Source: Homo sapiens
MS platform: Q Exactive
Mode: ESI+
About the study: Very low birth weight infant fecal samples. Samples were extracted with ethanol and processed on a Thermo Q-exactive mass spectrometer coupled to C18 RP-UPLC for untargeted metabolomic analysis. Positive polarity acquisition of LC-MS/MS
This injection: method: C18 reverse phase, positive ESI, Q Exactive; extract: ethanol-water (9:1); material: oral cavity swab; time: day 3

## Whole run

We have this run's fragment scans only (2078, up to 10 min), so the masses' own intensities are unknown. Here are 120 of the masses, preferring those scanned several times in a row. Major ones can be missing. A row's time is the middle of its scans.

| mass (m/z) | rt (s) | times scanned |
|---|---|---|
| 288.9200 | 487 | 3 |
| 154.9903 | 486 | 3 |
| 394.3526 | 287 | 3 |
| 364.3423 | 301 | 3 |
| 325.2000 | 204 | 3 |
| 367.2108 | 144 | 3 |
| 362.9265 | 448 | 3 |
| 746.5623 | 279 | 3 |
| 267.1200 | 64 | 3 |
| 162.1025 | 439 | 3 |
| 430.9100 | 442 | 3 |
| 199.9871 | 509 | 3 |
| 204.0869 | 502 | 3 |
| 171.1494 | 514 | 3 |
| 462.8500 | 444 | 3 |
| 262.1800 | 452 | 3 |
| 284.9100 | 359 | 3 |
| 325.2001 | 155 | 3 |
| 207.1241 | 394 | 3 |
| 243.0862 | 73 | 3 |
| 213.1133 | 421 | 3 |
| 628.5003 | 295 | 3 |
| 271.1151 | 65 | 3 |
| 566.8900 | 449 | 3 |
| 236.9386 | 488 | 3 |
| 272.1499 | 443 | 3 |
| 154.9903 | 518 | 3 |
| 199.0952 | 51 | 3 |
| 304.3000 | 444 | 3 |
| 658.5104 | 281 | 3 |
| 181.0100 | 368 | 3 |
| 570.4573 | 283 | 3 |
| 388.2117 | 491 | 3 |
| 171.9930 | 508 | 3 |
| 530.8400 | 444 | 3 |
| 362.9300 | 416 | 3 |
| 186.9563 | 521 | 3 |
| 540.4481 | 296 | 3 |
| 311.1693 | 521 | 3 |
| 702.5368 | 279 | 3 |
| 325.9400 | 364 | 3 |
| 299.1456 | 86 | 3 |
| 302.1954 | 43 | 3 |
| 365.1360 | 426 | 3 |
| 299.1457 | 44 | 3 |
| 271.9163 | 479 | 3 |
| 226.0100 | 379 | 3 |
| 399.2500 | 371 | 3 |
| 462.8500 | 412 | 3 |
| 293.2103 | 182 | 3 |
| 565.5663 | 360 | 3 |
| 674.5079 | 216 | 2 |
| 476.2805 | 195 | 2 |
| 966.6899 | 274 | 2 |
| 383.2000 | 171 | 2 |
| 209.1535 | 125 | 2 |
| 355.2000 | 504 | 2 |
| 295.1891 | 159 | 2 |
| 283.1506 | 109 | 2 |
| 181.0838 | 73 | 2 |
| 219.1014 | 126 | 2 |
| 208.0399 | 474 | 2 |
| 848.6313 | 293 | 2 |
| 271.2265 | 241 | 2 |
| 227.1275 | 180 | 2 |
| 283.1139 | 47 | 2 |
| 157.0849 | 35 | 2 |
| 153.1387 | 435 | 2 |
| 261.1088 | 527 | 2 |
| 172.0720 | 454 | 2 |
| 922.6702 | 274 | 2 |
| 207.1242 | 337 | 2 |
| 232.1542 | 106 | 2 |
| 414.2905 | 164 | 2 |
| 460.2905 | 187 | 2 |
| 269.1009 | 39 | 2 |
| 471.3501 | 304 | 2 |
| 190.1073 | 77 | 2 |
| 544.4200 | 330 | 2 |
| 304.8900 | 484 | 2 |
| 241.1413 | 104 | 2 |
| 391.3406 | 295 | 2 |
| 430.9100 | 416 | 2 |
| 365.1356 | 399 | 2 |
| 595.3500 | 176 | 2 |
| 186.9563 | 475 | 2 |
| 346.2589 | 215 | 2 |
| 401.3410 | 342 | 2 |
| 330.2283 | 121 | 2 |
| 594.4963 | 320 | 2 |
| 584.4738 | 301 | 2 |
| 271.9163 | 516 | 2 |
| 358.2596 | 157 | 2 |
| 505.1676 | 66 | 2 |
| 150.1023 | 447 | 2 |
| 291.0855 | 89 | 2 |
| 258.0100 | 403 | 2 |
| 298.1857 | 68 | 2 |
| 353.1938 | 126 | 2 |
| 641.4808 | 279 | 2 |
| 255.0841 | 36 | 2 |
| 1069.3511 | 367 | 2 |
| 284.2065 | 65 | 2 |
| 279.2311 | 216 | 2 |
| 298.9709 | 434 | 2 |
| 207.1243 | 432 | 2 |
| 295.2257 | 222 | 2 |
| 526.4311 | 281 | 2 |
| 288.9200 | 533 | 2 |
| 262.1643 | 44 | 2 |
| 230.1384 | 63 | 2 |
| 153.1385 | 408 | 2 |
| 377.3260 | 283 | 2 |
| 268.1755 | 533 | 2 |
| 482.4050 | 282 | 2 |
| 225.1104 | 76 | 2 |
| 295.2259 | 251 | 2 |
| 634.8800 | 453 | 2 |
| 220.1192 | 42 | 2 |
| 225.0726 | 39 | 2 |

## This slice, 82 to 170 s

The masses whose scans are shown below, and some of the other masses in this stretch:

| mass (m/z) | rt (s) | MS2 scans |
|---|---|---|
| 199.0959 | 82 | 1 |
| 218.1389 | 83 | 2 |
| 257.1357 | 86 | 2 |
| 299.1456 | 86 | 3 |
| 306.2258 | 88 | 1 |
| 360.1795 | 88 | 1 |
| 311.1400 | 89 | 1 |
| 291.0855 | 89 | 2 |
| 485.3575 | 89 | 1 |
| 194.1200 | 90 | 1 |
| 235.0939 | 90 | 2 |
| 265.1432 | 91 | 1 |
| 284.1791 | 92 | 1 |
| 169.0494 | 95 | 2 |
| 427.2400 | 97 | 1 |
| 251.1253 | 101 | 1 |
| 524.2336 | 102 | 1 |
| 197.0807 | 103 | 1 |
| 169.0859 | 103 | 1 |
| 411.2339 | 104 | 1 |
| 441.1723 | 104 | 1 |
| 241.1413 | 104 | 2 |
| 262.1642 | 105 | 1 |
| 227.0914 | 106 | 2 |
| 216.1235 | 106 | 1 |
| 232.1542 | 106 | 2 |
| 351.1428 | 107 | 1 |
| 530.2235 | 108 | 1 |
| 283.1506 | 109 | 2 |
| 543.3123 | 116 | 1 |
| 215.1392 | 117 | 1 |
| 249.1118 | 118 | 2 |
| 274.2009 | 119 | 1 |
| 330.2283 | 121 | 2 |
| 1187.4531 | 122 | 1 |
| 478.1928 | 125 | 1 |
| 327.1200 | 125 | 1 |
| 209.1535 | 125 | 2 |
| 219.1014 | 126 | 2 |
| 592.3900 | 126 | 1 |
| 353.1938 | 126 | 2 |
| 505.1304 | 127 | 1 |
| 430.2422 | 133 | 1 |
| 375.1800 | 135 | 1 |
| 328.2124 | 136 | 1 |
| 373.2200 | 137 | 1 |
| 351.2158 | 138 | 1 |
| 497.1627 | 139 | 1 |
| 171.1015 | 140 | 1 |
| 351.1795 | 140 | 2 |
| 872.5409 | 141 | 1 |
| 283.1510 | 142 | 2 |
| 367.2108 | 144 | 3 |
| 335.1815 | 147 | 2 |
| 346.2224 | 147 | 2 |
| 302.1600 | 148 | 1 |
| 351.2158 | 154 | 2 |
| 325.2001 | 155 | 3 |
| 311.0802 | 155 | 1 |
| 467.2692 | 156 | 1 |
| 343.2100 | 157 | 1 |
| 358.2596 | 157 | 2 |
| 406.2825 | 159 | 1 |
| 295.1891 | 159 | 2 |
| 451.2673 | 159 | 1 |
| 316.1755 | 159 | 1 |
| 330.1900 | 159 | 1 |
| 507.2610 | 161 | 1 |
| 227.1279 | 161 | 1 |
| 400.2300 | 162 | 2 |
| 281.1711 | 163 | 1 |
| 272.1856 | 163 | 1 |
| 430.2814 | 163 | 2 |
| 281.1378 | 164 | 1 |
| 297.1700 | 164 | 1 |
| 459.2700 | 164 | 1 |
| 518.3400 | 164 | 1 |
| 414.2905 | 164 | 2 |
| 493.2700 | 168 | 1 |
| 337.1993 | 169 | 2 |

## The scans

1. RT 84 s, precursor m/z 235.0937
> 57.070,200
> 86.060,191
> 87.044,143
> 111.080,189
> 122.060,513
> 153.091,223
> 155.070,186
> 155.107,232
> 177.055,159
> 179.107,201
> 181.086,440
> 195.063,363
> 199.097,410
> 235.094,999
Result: Ion C11H16NaO4+, likely [M+Na]+ of C11H16O4; structure open. This scan alone may not settle the call.
Fragment ions: m/z 57.070 C4H9+ (loss of C7H7NaO4); m/z 87.044 C4H7O2+ (loss of C7H9NaO2); m/z 111.080 C7H11O+ (loss of C4H5NaO3); m/z 153.091 C9H13O2+ (loss of C2H3NaO2); m/z 155.070 C8H11O3+ (loss of C3H5NaO); m/z 155.107 C9H15O2+ (loss of C2HNaO2); m/z 181.086 C10H13O3+ (loss of CH3NaO); m/z 195.063 C8H12NaO4+ (loss of C3H4); m/z 199.097 C10H15O4+ (loss of CHNa); m/z 235.094 precursor

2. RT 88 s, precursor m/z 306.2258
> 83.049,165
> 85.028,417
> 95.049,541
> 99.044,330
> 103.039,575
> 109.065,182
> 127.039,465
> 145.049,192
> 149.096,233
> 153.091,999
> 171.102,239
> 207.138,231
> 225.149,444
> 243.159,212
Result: Tentative composition C15H32NO5+.
Fragment ions: m/z 83.049 C5H7O+; m/z 85.028 C4H5O2+; m/z 95.049 C6H7O+; m/z 99.044 C5H7O2+; m/z 103.039 C4H7O3+; m/z 109.065 C7H9O+; m/z 127.039 C6H7O3+; m/z 145.049 C6H9O4+; m/z 149.096 C10H13O+; m/z 153.091 C9H13O2+; m/z 207.138 C13H19O2+; m/z 225.149 C13H21O3+; m/z 243.159 C13H23O4+

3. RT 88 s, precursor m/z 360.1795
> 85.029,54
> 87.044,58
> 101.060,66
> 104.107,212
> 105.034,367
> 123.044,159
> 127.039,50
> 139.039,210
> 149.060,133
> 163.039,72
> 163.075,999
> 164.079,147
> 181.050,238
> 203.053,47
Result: Tentative composition C20H26NO5+.
Fragment ions: m/z 85.029 C4H5O2+; m/z 87.044 C4H7O2+; m/z 101.060 C5H9O2+; m/z 104.107 C5H14NO+; m/z 105.034 C7H5O+; m/z 123.044 C7H7O2+; m/z 127.039 C6H7O3+; m/z 139.039 C7H7O3+; m/z 149.060 C9H9O2+; m/z 163.039 C9H7O3+ (loss of C11H19NO2); m/z 163.075 C10H11O2+ (loss of C10H15NO3); m/z 181.050 C9H9O4+ (loss of C11H17NO)

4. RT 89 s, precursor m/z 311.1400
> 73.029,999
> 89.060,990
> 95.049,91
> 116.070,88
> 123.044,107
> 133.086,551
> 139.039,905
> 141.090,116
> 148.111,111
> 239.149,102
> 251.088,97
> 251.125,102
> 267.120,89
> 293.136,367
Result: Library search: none. Formula: undetermined. By mass alone: 148.111 C10H14N+, 116.070 C5H10NO2+, 89.060 C4H9O2+, 73.029 C3H5O2+.

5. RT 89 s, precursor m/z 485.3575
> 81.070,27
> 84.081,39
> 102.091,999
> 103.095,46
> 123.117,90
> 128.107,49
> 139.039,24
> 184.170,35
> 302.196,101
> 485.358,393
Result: Likely CC1(C)CC(OC(=O)CCC(=O)OC2CC(C)(C)N(CCO)C(C)(C)C2)CC(C)(C)N1CCO (C26H48N2O6, [M+H]+).
Chance of each structure for C26H48N2O6 [M+H]+: CC1(C)CC(OC(=O)CCC(=O)OC2CC(C)(C)N(CCO)C(C)(C)C2)CC(C)(C)N1CCO (0.72); CCON1C(C)(C)CC(OC(=O)CCC(=O)OC2CC(C)(C)N(OCC)C(C)(C)C2)CC1(C)C (0.04); other (0.24)
Fragment ions: m/z 102.091 C5H12NO+; m/z 123.117 C9H15+; m/z 128.107 C7H14NO+; m/z 302.196 C15H28NO5+ (*OC(=O)CCC(=O)OC1CC(C)(C)N(CCO)C(C)(C)C1); m/z 485.358 precursor

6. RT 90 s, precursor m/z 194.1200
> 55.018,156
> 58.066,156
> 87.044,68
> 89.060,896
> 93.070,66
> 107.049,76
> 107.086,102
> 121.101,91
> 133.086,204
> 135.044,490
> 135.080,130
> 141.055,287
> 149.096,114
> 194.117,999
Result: Ion C11H16NO2+, likely [M+H]+ of C11H15NO2; structure open.
Fragment ions: m/z 55.018 C3H3O+ (loss of C8H13NO); m/z 58.066 C3H8N+ (loss of C8H8O2); m/z 87.044 C4H7O2+ (loss of C7H9N); m/z 93.070 C7H9+ (loss of C4H7NO2); m/z 107.049 C7H7O+ (loss of C4H9NO); m/z 107.086 C8H11+ (loss of C3H5NO2); m/z 121.101 C9H13+ (loss of C2H3NO2); m/z 135.044 C8H7O2+ (loss of C3H9N); m/z 135.080 C9H11O+ (loss of C2H5NO); m/z 149.096 C10H13O+ (loss of CH3NO); m/z 194.117 precursor

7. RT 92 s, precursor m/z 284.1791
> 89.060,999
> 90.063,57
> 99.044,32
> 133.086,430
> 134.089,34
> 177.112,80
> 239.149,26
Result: Likely Hexaethylene glycol, OCCOCCOCCOCCOCCOCCO (C12H26O7, [M+H]+). The selected precursor is its M+1 isotope peak.

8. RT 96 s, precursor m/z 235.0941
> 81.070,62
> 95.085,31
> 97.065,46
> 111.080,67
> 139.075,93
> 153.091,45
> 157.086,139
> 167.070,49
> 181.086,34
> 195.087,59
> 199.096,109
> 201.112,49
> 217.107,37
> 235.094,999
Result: Tentative composition C11H16NaO4+.
Fragment ions: m/z 81.070 C6H9+ (loss of C5H7NaO4); m/z 95.085 C7H11+ (loss of C4H5NaO4); m/z 97.065 C6H9O+ (loss of C5H7NaO3); m/z 111.080 C7H11O+ (loss of C4H5NaO3); m/z 139.075 C8H11O2+ (loss of C3H5NaO2); m/z 153.091 C9H13O2+ (loss of C2H3NaO2); m/z 157.086 C8H13O3+ (loss of C3H3NaO); m/z 167.070 C9H11O3+ (loss of C2H5NaO); m/z 181.086 C10H13O3+ (loss of CH3NaO); m/z 199.096 C10H15O4+ (loss of CHNa); m/z 235.094 precursor

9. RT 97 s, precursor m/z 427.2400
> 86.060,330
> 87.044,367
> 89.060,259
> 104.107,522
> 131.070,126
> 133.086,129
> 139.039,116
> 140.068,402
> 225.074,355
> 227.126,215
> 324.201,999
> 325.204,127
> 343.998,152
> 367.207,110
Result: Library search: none. Formula: undetermined. By mass alone: 104.107 C5H14NO+, 89.060 C4H9O2+, 87.044 C4H7O2+, 86.060 C4H8NO+.

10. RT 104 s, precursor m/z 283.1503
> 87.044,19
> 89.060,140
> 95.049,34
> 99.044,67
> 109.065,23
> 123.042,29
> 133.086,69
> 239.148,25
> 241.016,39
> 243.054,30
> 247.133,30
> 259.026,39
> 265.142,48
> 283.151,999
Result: Ion C13H24NaO5+, likely [M+Na]+ of C13H24O5; structure open. This scan alone may not settle the call.
Fragment ions: m/z 87.044 C4H7O2+ (loss of C9H17NaO3); m/z 89.060 C4H9O2+ (loss of C9H15NaO3); m/z 95.049 C6H7O+; m/z 99.044 C5H7O2+ (loss of C8H17NaO3); m/z 109.065 C7H9O+; m/z 123.042 C5H8NaO2+ (loss of C8H16O3); m/z 133.086 C6H13O3+ (loss of C7H11NaO2); m/z 265.142 C13H22NaO4+ (loss of H2O); m/z 283.151 precursor

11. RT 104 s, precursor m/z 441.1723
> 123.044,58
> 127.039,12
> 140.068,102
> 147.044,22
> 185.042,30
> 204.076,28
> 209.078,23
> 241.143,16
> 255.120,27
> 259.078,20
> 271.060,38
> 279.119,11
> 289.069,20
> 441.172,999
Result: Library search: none. Formula: undetermined. Precursor loses C6H10O5 to 279.119.

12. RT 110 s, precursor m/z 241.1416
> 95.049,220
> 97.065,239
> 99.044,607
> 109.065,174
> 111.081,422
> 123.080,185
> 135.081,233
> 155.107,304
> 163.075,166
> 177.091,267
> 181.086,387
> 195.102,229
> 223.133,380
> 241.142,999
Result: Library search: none. Formula: undetermined.

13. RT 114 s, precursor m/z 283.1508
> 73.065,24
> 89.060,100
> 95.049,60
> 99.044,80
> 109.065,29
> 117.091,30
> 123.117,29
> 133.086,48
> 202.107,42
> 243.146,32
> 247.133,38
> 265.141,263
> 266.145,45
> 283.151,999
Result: Ion C13H24NaO5+, likely [M+Na]+ of C13H24O5; structure open. This scan alone may not settle the call.
Fragment ions: m/z 73.065 C4H9O+; m/z 89.060 C4H9O2+ (loss of C9H15NaO3); m/z 95.049 C6H7O+; m/z 99.044 C5H7O2+ (loss of C8H17NaO3); m/z 109.065 C7H9O+; m/z 117.091 C6H13O2+ (loss of C7H11NaO3); m/z 123.117 C9H15+ (loss of C4H9NaO5); m/z 133.086 C6H13O3+ (loss of C7H11NaO2); m/z 265.141 C13H22NaO4+ (loss of H2O); m/z 283.151 precursor

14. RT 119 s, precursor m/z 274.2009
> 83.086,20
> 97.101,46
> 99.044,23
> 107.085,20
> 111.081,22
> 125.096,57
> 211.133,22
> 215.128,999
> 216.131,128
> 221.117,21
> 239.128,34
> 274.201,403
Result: Ion C14H28NO4+, likely [M]+ of C14H28NO4; structure open.
Chance of each structure for C14H28NO4 [M]+: 2-(8-carboxyoctanoyloxy)ethyl-trimethylazanium, C[N+](C)(C)CCOC(=O)CCCCCCCC(=O)O (in silico) (0.11); other (0.89)
Fragment ions: m/z 97.101 C7H13+ (loss of C7H15NO4); m/z 125.096 C8H13O+ (loss of C6H15NO3); m/z 215.128 C11H19O4+ (loss of C3H9N); m/z 274.201 precursor

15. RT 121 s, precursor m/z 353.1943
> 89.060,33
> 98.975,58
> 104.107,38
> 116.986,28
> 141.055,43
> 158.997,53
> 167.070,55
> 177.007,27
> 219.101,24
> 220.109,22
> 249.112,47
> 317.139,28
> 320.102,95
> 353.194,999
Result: Tentative composition C17H30NaO6+. This scan alone may not settle the call.

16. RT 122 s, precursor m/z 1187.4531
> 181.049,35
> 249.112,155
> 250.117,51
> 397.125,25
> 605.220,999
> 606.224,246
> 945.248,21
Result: Ion formula C56H76NaO26+; adduct and structure open. Some main peaks are unassigned, so the spectrum may be mixed.

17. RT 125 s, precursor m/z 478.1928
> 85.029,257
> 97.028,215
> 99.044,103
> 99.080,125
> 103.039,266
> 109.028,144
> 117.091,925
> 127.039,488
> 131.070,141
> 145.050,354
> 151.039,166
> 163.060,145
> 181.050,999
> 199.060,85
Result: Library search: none. Candidate ion formulas, none certain: C20H32NO12+, score 0.52. Under C20H32NO12+: assigned product ions: 199.060 C9H11O5+, 181.050 C9H9O4+, 163.060 C6H11O5+, 151.039 C8H7O3+, 145.050 C6H9O4+, 131.070 C6H11O3+, 127.039 C6H7O3+, 117.091 C6H13O2+, 109.028 C6H5O2+, 103.039 C4H7O3+, 99.080 C6H11O+, 99.044 C5H7O2+, 97.028 C5H5O2+, 85.029 C4H5O2+.

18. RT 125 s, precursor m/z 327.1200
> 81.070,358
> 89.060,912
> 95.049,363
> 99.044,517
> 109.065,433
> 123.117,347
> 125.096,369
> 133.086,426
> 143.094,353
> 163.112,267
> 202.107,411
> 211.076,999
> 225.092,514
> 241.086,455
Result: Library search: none. Formula: undetermined. By mass alone: 123.117 C9H15+, 89.060 C4H9O2+, 81.070 C6H9+.

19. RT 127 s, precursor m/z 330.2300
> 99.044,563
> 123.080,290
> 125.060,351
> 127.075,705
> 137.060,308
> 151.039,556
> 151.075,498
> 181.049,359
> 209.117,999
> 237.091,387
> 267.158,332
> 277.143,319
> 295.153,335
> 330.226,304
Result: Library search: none. Formula: undetermined.

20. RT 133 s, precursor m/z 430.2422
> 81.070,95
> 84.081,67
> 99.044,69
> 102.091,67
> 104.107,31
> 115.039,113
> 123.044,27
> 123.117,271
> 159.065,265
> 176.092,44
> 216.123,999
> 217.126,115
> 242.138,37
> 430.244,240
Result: Likely COC(=O)CCC(=O)OCCN1C(C)(C)CC(OC(=O)CCC(=O)OC)CC1(C)C (C21H35NO8, [M+H]+). Class: Carboxylic acids and derivatives.
Chance of each structure for C21H35NO8 [M+H]+: COC(=O)CCC(=O)OCCN1C(C)(C)CC(OC(=O)CCC(=O)OC)CC1(C)C (0.77); other (0.23)
Fragment ions: m/z 81.070 C6H9+; m/z 84.081 C5H10N+ tetrahydropyridinium (piperidine type); m/z 99.044 C5H7O2+; m/z 102.091 C5H12NO+; m/z 115.039 C5H7O3+ (*C(=O)CCC(=O)OC); m/z 123.117 C9H15+; m/z 159.065 C7H11O4+ (*CCOC(=O)CCC(=O)OC); m/z 176.092 C7H14NO4+; m/z 216.123 C10H18NO4+; m/z 430.244 precursor

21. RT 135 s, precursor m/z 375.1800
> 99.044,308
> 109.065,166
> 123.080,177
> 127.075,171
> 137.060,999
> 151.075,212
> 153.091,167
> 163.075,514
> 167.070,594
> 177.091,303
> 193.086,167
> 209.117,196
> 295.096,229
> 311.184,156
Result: Ion C21H27O6+, likely [M+H]+ of C21H26O6; structure open. This scan alone may not settle the call.
Chance of each structure for C21H26O6 [M+H]+: Hexahydrocurcumin, COc1cc(CCC(=O)CC(O)CCc2ccc(O)c(OC)c2)ccc1O (0.19); other (0.81)
Fragment ions: m/z 99.044 C5H7O2+; m/z 109.065 C7H9O+; m/z 123.080 C8H11O+; m/z 127.075 C7H11O2+; m/z 137.060 C8H9O2+; m/z 151.075 C9H11O2+; m/z 153.091 C9H13O2+; m/z 163.075 C10H11O2+; m/z 167.070 C9H11O3+; m/z 177.091 C11H13O2+ (loss of C10H14O4); m/z 193.086 C11H13O3+ (loss of C10H14O3); m/z 209.117 C12H17O3+ (loss of C9H10O3); m/z 295.096 C18H15O4+

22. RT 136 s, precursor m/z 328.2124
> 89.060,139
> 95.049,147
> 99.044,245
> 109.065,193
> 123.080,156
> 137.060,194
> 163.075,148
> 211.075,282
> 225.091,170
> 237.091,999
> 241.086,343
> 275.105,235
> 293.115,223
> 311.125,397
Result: Ion C17H30NO5+, likely [M+NH4]+ of C17H26O5; structure open. Some main peaks are unassigned, so the spectrum may be mixed.

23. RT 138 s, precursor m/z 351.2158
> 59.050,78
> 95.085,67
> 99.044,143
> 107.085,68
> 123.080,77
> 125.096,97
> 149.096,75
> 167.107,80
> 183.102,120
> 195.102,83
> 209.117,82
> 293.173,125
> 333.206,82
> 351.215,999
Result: Ion formula C20H31O5+; adduct and structure open. This scan alone may not settle the call.
Fragment ions: m/z 59.050 C3H7O+; m/z 95.085 C7H11+; m/z 99.044 C5H7O2+; m/z 107.085 C8H11+; m/z 123.080 C8H11O+; m/z 125.096 C8H13O+; m/z 149.096 C10H13O+; m/z 167.107 C10H15O2+ (loss of C10H16O3); m/z 183.102 C10H15O3+ (loss of C10H16O2); m/z 195.102 C11H15O3+ (loss of C9H16O2); m/z 209.117 C12H17O3+ (loss of C8H14O2); m/z 293.173 C17H25O4+ (loss of C3H6O); m/z 333.206 C20H29O4+ (loss of H2O); m/z 351.215 precursor

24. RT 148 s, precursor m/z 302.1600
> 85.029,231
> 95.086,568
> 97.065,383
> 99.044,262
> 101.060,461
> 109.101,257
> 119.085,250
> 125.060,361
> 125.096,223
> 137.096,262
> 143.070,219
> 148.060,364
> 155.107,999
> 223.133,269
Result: Ion C14H24NO6+, likely [M+H]+ of C14H23NO6; structure open. Class: Carboxylic acids and derivatives.
Fragment ions: m/z 85.029 C4H5O2+; m/z 95.086 C7H11+; m/z 97.065 C6H9O+; m/z 99.044 C5H7O2+; m/z 101.060 C5H9O2+; m/z 109.101 C8H13+ (loss of C6H11NO6); m/z 119.085 C9H11+ (loss of C5H13NO6); m/z 125.060 C7H9O2+ (loss of C7H15NO4); m/z 125.096 C8H13O+ (loss of C6H11NO5); m/z 137.096 C9H13O+ (loss of C5H11NO5); m/z 143.070 C7H11O3+ (loss of C7H13NO3); m/z 148.060 C5H10NO4+ (loss of C9H14O2); m/z 155.107 C9H15O2+ (loss of C5H9NO4); m/z 223.133 C13H19O3+ (loss of CH5NO3)

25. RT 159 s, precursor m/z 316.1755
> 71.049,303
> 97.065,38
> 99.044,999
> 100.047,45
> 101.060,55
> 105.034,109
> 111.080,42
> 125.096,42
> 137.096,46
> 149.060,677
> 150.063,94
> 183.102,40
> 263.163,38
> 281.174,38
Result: Ion C15H26NO6+, likely [M+NH4]+ of C15H22O6; structure open.
Chance of each structure for C15H22O6 [M+NH4]+: 2-[2-[2-(2-hydroxyethoxy)ethoxy]ethoxy]ethyl benzoate, O=C(OCCOCCOCCOCCO)c1ccccc1 (0.35); other (0.65)
Fragment ions: m/z 71.049 C4H7O+; m/z 99.044 C5H7O2+; m/z 101.060 C5H9O2+; m/z 105.034 C7H5O+; m/z 111.080 C7H11O+; m/z 125.096 C8H13O+ (loss of C7H13NO5); m/z 137.096 C9H13O+ (loss of C6H13NO5); m/z 149.060 C9H9O2+

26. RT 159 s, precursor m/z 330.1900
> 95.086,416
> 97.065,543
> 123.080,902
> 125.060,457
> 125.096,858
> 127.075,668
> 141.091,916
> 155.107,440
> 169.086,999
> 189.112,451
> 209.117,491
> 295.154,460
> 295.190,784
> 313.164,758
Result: Ion C16H28NO6+, likely [M+NH4]+ of C16H24O6; structure open.
Fragment ions: m/z 95.086 C7H11+; m/z 97.065 C6H9O+; m/z 123.080 C8H11O+; m/z 125.060 C7H9O2+; m/z 125.096 C8H13O+; m/z 127.075 C7H11O2+; m/z 141.091 C8H13O2+ (loss of C8H15NO4); m/z 155.107 C9H15O2+ (loss of C7H13NO4); m/z 169.086 C9H13O3+ (loss of C7H15NO3); m/z 189.112 C9H17O4+ (loss of C7H11NO2); m/z 209.117 C12H17O3+ (loss of C4H11NO3); m/z 295.154 C16H23O5+ (loss of H2O + NH3); m/z 313.164 C16H25O6+ (loss of NH3)

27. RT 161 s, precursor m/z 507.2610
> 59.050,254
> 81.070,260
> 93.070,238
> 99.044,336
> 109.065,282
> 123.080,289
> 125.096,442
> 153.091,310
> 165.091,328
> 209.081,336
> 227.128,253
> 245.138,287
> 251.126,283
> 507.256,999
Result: Ion C27H39O9+, likely [M+H]+ of C27H38O9; structure open. This scan alone may not settle the call.
Chance of each structure for C27H38O9 [M+H]+: 11-Hydroxyprogesterone 11-glucuronide, CC(=O)C1CCC2C3CCC4=CC(=O)CCC4(C)C3C(OC3OC(C(=O)O)C(O)C(O)C3O)CC12C (0.19); other (0.81)
Fragment ions: m/z 59.050 C3H7O+; m/z 81.070 C6H9+; m/z 93.070 C7H9+; m/z 99.044 C5H7O2+; m/z 109.065 C7H9O+; m/z 123.080 C8H11O+; m/z 125.096 C8H13O+; m/z 153.091 C9H13O2+; m/z 165.091 C10H13O2+; m/z 209.081 C11H13O4+; m/z 227.128 C12H19O4+; m/z 245.138 C12H21O5+; m/z 507.256 precursor

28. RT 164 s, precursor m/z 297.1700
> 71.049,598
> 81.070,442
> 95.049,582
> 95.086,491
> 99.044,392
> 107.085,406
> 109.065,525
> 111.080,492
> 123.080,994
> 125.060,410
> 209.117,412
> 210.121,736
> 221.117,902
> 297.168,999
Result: Ion formula C16H25O5+; adduct and structure open. This ion alone may not settle the call.
Fragment ions: m/z 71.049 C4H7O+; m/z 81.070 C6H9+; m/z 95.049 C6H7O+; m/z 95.086 C7H11+; m/z 99.044 C5H7O2+ (loss of C11H18O3); m/z 107.085 C8H11+ (loss of C8H14O5); m/z 109.065 C7H9O+ (loss of C9H16O4); m/z 111.080 C7H11O+ (loss of C9H14O4); m/z 123.080 C8H11O+ (loss of C8H14O4); m/z 125.060 C7H9O2+ (loss of C9H16O3); m/z 209.117 C12H17O3+ (loss of C4H8O2); m/z 221.117 C13H17O3+ (loss of C3H8O2); m/z 297.168 precursor

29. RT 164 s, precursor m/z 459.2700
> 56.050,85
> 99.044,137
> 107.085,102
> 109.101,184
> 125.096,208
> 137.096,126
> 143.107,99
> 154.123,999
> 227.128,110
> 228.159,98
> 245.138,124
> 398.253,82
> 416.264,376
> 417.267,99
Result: Ion C22H39N2O8+, likely [M+H]+ of C22H38N2O8; structure open.
Fragment ions: m/z 56.050 C3H6N+; m/z 99.044 C5H7O2+; m/z 107.085 C8H11+; m/z 109.101 C8H13+; m/z 125.096 C8H13O+; m/z 137.096 C9H13O+; m/z 143.107 C8H15O2+; m/z 154.123 C9H16NO+; m/z 227.128 C12H19O4+; m/z 228.159 C12H22NO3+; m/z 245.138 C12H21O5+; m/z 398.253 C21H36NO6+ (loss of CH3NO2); m/z 416.264 C21H38NO7+ (loss of HNCO)

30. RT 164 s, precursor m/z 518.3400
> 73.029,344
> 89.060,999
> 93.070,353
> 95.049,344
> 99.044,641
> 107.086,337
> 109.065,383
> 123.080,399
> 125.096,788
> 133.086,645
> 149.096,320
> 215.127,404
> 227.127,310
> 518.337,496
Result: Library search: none. Formula: undetermined. By mass alone: 107.086 C8H11+, 93.070 C7H9+, 89.060 C4H9O2+, 73.029 C3H5O2+.

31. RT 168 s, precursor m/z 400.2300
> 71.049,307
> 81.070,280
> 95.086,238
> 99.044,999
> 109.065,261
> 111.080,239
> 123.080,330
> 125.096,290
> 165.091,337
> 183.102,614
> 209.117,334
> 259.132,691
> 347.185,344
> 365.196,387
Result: Ion C20H34NO7+, likely [M+NH4]+ of C20H30O7; structure open.
Fragment ions: m/z 71.049 C4H7O+; m/z 81.070 C6H9+; m/z 95.086 C7H11+; m/z 99.044 C5H7O2+; m/z 109.065 C7H9O+; m/z 111.080 C7H11O+; m/z 123.080 C8H11O+; m/z 125.096 C8H13O+; m/z 165.091 C10H13O2+; m/z 183.102 C10H15O3+; m/z 209.117 C12H17O3+ (loss of C8H17NO4); m/z 347.185 C20H27O5+ (loss of 2 H2O + NH3); m/z 365.196 C20H29O6+ (loss of H2O + NH3)

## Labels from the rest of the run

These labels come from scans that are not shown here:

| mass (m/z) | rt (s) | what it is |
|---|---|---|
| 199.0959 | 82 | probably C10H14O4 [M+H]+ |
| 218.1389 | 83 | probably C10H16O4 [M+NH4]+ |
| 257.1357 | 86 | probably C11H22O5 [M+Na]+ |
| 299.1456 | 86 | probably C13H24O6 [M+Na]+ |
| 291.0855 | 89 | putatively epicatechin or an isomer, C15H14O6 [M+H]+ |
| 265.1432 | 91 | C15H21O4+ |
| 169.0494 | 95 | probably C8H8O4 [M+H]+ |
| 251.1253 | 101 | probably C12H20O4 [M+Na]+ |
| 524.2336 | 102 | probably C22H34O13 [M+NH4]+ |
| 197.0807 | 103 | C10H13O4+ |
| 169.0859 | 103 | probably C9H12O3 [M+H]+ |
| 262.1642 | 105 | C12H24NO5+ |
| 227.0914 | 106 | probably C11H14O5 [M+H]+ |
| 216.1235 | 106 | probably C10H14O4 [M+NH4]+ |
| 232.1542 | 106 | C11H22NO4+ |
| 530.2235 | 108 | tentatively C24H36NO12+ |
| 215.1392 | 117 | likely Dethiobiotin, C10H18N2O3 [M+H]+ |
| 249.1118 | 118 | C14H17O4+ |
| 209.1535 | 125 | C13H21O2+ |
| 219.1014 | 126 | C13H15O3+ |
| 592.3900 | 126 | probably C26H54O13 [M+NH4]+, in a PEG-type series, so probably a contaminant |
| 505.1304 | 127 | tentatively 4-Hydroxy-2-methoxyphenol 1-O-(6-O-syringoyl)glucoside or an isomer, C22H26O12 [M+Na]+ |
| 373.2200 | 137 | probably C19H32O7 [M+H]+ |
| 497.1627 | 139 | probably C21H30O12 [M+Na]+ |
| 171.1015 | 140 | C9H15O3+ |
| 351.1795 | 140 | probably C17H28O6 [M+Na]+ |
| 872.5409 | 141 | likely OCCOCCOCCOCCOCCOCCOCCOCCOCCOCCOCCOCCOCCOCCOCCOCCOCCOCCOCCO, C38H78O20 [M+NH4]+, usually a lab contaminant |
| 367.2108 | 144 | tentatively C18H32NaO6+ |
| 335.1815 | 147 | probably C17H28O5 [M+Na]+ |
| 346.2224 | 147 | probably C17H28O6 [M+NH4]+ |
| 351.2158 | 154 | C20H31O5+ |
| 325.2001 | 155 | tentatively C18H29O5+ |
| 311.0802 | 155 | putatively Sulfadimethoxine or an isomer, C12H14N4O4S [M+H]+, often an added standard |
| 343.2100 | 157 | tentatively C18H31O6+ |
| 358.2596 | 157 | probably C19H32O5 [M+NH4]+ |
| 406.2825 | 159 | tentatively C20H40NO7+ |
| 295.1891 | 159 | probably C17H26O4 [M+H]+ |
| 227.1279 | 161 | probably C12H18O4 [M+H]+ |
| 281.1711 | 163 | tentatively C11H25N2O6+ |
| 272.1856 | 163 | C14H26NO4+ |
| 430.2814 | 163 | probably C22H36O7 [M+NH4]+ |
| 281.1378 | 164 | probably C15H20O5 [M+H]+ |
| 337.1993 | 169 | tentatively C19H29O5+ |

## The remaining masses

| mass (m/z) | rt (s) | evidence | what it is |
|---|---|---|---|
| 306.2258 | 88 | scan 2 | tentatively C15H32NO5+ |
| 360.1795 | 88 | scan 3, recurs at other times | tentatively C20H26NO5+ (perhaps background, or a peak's tail) |
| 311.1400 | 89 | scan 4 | unassigned |
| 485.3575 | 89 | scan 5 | likely CC1(C)CC(OC(=O)CCC(=O)OC2CC(C)(C)N(CCO)C(C)(C)C2)CC(C)(C)N1CCO, C26H48N2O6 [M+H]+, usually a lab contaminant |
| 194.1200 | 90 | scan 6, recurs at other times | probably C11H15NO2 [M+H]+ (perhaps background, or a peak's tail) |
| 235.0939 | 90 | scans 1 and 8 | probably C11H16O4 [M+Na]+ |
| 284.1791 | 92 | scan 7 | perhaps an isotope peak of C12H27O7+ |
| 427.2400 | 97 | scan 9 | unassigned |
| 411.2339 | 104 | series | probably an ethoxylated polymer, one of a series with steps of C2H4O |
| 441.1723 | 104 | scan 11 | unassigned |
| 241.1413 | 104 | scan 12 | unassigned |
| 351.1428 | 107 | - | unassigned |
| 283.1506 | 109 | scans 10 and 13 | probably C13H24O5 [M+Na]+ |
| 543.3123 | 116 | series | probably an ethoxylated polymer, one of a series with steps of C2H4O |
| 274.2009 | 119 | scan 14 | probably C14H28NO4 [M]+ |
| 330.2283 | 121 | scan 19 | unassigned |
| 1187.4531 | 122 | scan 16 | probably C56H76NaO26+ (the spectrum may be mixed) |
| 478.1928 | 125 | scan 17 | unassigned |
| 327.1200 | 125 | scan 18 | unassigned |
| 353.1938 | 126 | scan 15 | tentatively C17H30NaO6+ |
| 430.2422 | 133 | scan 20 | likely COC(=O)CCC(=O)OCCN1C(C)(C)CC(OC(=O)CCC(=O)OC)CC1(C)C, C21H35NO8 [M+H]+, usually a lab contaminant |
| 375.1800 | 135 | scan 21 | probably C21H26O6 [M+H]+ |
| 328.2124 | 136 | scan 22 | probably C17H26O5 [M+NH4]+ (the spectrum may be mixed) |
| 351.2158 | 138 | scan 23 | probably C20H31O5+ |
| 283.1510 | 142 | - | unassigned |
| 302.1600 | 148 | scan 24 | probably C14H23NO6 [M+H]+ |
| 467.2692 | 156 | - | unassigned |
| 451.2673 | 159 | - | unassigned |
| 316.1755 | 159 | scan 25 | probably C15H22O6 [M+NH4]+ |
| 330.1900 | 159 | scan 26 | probably C16H24O6 [M+NH4]+ |
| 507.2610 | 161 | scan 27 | probably C27H38O9 [M+H]+ |
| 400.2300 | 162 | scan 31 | probably C20H30O7 [M+NH4]+ |
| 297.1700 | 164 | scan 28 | probably C16H25O5+ |
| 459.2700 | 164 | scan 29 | probably C22H38N2O8 [M+H]+ |
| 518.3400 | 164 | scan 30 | unassigned |
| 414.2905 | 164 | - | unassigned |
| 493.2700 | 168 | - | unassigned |